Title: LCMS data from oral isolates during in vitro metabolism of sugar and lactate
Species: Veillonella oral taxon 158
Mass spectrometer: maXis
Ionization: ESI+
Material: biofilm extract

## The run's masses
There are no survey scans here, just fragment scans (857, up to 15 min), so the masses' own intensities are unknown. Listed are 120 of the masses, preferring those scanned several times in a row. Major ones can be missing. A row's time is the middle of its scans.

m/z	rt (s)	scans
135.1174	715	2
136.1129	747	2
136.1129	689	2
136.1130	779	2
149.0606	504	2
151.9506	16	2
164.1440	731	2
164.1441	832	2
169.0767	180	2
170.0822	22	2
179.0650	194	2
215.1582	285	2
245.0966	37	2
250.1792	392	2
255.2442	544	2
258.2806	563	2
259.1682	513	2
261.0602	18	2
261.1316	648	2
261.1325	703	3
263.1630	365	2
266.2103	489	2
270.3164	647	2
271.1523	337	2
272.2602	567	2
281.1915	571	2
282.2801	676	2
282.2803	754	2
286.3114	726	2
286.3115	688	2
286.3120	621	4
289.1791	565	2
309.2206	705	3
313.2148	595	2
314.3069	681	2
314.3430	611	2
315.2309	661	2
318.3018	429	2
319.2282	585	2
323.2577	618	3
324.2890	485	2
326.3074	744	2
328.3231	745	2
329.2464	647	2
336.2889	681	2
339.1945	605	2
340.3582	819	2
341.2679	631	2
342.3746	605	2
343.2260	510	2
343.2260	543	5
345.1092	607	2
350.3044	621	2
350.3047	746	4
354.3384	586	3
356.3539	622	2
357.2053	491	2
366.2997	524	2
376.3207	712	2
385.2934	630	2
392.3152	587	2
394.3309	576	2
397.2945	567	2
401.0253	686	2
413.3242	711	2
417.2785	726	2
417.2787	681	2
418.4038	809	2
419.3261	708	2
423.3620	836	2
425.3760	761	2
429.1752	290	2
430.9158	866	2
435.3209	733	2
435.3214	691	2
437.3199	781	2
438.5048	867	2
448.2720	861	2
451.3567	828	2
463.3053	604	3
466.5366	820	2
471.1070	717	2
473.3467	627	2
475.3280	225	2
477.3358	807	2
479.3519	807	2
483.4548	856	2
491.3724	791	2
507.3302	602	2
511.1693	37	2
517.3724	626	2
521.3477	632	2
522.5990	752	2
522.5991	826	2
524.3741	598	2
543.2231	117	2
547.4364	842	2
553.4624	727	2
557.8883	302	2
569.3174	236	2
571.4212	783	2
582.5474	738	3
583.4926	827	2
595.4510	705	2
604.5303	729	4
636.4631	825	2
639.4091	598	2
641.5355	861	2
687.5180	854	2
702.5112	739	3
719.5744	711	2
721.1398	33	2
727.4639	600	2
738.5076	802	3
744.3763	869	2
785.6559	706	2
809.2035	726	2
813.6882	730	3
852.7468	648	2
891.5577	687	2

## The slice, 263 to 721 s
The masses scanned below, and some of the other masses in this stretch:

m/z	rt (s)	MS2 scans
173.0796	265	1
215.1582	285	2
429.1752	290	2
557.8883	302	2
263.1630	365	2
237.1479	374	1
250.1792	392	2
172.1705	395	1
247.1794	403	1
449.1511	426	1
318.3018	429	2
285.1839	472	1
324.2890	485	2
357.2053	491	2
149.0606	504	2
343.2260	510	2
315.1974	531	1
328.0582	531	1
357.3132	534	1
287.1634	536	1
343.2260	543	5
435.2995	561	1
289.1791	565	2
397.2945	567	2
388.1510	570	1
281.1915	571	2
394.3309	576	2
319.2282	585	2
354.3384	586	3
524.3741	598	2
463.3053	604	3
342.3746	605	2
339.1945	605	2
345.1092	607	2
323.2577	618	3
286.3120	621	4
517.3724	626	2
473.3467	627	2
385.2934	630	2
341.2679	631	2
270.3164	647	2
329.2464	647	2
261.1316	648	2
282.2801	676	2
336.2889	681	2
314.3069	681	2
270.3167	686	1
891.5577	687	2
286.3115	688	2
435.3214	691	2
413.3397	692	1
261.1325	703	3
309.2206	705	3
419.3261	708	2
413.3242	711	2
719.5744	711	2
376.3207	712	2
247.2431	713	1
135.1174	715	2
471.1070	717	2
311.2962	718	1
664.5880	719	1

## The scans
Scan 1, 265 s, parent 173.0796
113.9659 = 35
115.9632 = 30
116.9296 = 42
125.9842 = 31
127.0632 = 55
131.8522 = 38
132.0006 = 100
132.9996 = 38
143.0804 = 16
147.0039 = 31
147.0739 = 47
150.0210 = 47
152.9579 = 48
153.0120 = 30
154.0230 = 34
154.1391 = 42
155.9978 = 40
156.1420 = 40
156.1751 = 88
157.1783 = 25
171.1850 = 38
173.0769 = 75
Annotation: No annotation.

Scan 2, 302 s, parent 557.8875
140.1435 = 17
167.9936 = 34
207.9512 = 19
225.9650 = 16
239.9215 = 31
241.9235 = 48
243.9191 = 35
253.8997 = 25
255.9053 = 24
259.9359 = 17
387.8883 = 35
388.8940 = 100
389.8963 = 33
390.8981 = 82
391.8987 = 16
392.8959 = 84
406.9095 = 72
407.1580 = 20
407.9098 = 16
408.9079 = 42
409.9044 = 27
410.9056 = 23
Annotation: Likely inorganic or metal-containing ion.

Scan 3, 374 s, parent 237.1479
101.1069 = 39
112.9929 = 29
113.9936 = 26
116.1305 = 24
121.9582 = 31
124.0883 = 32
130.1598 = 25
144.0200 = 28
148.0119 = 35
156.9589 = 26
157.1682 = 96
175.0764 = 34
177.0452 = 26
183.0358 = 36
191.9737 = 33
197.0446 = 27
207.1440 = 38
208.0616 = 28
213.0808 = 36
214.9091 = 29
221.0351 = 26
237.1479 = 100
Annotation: Small ions: 157.1682 C9H21N2+, 130.1598 C8H20N+, 101.1069 C5H13N2+.

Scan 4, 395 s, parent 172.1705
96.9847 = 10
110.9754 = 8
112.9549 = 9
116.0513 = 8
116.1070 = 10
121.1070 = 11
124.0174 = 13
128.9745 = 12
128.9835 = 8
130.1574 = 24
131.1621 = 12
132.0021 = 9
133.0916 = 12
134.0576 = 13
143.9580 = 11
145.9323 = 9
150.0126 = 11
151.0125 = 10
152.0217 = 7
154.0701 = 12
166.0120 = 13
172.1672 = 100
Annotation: Precursor loses C4H8 to 116.1070. Assigned product ions: 130.1574 C8H20N+, 116.1070 C6H14NO+. Tentative composition C10H22NO+.

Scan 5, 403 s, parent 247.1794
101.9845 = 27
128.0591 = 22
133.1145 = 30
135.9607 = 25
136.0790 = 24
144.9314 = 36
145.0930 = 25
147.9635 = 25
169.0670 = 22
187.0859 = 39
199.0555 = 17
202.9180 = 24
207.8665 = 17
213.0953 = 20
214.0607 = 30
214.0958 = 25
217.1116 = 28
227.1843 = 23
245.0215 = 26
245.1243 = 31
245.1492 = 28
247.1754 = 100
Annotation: Tentative composition C13H24N2NaO+. Another ion of the same compound would help confirm this. Some main peaks are unassigned, so the spectrum may be mixed.

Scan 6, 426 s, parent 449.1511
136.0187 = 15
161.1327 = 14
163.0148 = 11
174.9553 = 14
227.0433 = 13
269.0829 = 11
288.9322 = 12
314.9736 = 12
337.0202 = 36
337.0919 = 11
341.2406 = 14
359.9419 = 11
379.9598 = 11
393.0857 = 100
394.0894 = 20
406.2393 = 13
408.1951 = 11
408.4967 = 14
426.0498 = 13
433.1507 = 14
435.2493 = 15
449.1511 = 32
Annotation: Precursor loses C4H8 to 393.0857, C6H12O6 to 269.0829. Formula candidates: C20H25N4O6S+ 0.08.

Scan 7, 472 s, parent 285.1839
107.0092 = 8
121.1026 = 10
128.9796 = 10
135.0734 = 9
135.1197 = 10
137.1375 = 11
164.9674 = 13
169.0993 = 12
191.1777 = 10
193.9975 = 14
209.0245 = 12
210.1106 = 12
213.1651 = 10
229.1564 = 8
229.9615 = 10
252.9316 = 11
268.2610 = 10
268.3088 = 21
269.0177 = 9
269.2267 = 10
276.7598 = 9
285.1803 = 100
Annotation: Small ions: 121.1026 C9H13+.

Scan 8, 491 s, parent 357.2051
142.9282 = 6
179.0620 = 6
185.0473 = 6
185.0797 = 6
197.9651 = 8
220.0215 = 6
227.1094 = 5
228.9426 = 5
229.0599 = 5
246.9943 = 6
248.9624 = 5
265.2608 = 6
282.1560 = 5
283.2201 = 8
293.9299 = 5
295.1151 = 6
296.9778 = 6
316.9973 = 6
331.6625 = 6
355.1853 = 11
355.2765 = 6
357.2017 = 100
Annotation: Tentative composition C20H30NaO4+.

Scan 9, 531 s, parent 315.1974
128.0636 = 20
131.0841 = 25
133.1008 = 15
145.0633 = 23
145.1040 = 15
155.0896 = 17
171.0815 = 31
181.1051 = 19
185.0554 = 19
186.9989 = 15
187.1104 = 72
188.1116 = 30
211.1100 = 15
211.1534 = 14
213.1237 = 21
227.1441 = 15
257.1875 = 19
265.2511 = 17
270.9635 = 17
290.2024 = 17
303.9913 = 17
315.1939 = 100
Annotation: Fragment formulas: 187.1104 C13H15O+, 171.0815 C12H11O+, 131.0841 C10H11+. C20H27O3+; most likely C20H26O3 as [M+H]+. No structure assigned.

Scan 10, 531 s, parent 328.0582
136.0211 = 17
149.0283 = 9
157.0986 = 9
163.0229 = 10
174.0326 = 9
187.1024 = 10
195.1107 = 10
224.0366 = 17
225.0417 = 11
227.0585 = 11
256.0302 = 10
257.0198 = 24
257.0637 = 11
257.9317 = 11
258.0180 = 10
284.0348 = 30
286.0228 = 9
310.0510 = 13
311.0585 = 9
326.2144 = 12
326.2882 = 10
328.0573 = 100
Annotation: Unknown.

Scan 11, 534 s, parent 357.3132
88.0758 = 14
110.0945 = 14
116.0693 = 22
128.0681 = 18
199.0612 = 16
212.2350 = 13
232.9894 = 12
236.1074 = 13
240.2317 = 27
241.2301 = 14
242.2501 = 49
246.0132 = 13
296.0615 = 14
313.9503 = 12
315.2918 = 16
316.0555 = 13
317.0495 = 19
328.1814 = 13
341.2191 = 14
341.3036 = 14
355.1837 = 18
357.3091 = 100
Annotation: Small ions: 116.0693 C5H10NO2+, 88.0758 C4H10NO+. Formula candidates: C20H41N2O3+ 0.22.

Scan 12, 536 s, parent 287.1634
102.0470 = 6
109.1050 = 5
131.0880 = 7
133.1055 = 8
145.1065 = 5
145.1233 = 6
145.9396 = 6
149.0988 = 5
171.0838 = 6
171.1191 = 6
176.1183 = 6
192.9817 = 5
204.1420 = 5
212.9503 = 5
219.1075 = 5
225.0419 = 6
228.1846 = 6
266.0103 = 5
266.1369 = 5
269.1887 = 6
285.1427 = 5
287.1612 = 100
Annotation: Tentative composition C13H23N2O5+. This spectrum alone may not be enough to confirm it.

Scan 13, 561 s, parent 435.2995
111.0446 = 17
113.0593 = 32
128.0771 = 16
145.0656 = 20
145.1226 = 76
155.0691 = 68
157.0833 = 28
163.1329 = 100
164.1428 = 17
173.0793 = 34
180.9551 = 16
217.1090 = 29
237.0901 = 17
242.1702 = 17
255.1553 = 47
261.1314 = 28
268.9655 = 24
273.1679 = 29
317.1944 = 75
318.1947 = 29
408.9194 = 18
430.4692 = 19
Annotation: Assigned ions: 317.1944 C16H29O6+, 163.1329 C8H19O3+, 145.1226 C8H17O2+. Tentative composition C22H43O8+.
Candidates for C22H42O8 [M+H]+, with the chance of each:
  Bis[2-(2-butoxyethoxy)ethyl] hexandioate, CCCCOCCOCCOC(=O)CCCCC(=O)OCCOCCOCCCC, p=31%
  CCCCCCCCCCCC(=O)OCC(O)C1OCC(OCCO)C1OCCO, p=5%
  bis[2-(4-ethoxybutoxy)ethyl] hexanedioate, CCOCCCCOCCOC(=O)CCCCC(=O)OCCOCCCCOCC, p=4%
  bis[2-(2-butan-2-yloxyethoxy)ethyl] hexanedioate, CCC(C)OCCOCCOC(=O)CCCCC(=O)OCCOCCOC(C)CC, p=4%
  not listed, p=56%

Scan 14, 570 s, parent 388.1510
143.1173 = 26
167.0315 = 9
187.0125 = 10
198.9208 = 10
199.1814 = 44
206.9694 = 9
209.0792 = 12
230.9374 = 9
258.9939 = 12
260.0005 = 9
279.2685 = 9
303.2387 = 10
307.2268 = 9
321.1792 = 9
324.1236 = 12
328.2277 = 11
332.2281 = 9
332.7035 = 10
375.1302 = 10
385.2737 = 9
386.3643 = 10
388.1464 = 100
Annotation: Composition C18H27N3NaOS2+; not identified further. Another ion of the same compound would help confirm this.

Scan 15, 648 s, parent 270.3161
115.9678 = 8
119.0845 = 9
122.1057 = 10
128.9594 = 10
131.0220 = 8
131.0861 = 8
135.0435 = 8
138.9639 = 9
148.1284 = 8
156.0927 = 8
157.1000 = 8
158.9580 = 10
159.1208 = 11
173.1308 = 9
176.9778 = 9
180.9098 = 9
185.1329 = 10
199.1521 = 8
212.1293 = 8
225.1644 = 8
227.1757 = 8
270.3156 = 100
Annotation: Tentative composition C18H40N+.

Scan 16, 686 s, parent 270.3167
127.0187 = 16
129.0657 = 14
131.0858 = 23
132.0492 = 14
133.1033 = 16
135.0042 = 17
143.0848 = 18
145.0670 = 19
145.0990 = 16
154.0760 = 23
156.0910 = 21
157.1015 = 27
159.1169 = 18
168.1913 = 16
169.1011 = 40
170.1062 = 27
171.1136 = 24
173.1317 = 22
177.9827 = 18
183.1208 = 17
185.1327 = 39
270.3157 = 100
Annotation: Tentative composition C18H40N+. Some main peaks are unassigned, so the spectrum may be mixed.

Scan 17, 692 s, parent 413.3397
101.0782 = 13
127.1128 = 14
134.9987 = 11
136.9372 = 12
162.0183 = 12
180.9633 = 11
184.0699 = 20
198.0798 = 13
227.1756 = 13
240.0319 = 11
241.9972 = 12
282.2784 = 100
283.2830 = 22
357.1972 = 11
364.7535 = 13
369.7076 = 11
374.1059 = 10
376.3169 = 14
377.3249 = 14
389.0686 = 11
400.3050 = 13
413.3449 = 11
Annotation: Formula candidates: C23H45N2O4+ 0.08.

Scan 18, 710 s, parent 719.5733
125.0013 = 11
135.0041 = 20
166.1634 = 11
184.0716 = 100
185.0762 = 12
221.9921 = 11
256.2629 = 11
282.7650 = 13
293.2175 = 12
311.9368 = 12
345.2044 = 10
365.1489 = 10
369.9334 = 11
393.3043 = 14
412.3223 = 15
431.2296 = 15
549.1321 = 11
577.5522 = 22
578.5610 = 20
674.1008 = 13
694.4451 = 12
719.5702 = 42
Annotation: Tentative composition C39H80N2O7P+. This scan alone may not settle the call.

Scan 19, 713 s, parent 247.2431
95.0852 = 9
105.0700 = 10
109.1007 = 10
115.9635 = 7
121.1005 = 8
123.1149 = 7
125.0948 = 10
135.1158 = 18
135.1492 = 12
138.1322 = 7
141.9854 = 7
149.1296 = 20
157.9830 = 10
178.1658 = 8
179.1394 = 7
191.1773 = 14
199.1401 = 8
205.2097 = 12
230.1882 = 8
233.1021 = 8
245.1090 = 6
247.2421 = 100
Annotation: Precursor loses C4H8 to 191.1773. Assigned product ions: 191.1773 C14H23+, 135.1158 C10H15+. Tentative composition C18H31+.

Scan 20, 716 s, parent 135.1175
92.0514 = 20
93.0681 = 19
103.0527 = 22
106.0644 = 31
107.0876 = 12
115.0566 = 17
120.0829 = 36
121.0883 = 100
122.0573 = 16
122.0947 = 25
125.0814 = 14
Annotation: Tentative composition C10H15+. This scan alone may not settle the call. Some main peaks are unassigned, so the spectrum may be mixed.

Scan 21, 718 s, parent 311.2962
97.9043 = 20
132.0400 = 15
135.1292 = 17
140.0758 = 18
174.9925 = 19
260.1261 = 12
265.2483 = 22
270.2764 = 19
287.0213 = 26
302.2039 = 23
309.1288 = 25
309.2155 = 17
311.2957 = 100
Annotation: Tentative composition C20H39O2+. This scan alone may not settle the call.

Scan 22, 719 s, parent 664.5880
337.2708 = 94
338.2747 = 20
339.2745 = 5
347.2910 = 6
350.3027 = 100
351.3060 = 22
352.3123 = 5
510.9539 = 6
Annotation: Tentatively the lipid Cer 39:0;O4 (C39H79NO5, [M+Na]+).

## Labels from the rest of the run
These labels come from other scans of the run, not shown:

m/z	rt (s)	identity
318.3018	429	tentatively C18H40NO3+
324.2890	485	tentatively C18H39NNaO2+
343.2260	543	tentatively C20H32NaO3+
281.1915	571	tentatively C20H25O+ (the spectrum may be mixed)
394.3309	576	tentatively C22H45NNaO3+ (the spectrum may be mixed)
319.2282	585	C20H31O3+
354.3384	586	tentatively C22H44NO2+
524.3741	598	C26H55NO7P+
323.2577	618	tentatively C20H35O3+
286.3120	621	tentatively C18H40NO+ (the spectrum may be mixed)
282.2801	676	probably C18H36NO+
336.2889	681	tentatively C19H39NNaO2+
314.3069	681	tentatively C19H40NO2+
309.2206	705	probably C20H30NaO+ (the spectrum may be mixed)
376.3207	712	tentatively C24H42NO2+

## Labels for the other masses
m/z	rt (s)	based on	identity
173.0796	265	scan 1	unlabelled
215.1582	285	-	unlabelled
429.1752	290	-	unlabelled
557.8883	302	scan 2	probably an inorganic or metal-containing ion
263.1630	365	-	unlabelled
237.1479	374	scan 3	unlabelled
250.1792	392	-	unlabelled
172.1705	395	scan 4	tentatively C10H22NO+
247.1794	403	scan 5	tentatively C13H24N2NaO+ (the spectrum may be mixed)
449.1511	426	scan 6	unlabelled
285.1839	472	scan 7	unlabelled
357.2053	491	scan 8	tentatively C20H30NaO4+
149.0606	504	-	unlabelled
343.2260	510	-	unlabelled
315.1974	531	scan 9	probably C20H26O3 [M+H]+
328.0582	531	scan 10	unlabelled
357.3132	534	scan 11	unlabelled
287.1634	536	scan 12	tentatively C13H23N2O5+
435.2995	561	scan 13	tentatively C22H43O8+
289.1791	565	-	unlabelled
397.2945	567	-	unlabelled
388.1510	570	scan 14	probably C18H27N3NaOS2+
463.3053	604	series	likely an ethoxylated polymer, in a series 44.026 Da apart in neutral mass
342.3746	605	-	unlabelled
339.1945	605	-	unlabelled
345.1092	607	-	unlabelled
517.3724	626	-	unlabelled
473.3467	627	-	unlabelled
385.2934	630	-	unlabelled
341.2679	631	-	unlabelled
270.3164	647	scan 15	tentatively C18H40N+
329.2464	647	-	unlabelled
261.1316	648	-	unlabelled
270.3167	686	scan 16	tentatively C18H40N+ (the spectrum may be mixed)
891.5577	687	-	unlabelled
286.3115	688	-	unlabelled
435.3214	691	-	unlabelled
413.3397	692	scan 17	unlabelled
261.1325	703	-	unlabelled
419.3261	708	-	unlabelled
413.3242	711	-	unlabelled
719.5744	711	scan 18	tentatively C39H80N2O7P+
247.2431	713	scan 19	tentatively C18H31+
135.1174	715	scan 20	tentatively C10H15+ (the spectrum may be mixed)
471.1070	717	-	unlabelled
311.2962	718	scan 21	tentatively C20H39O2+
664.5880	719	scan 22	tentatively Cer 39:0;O4, C39H79NO5 [M+Na]+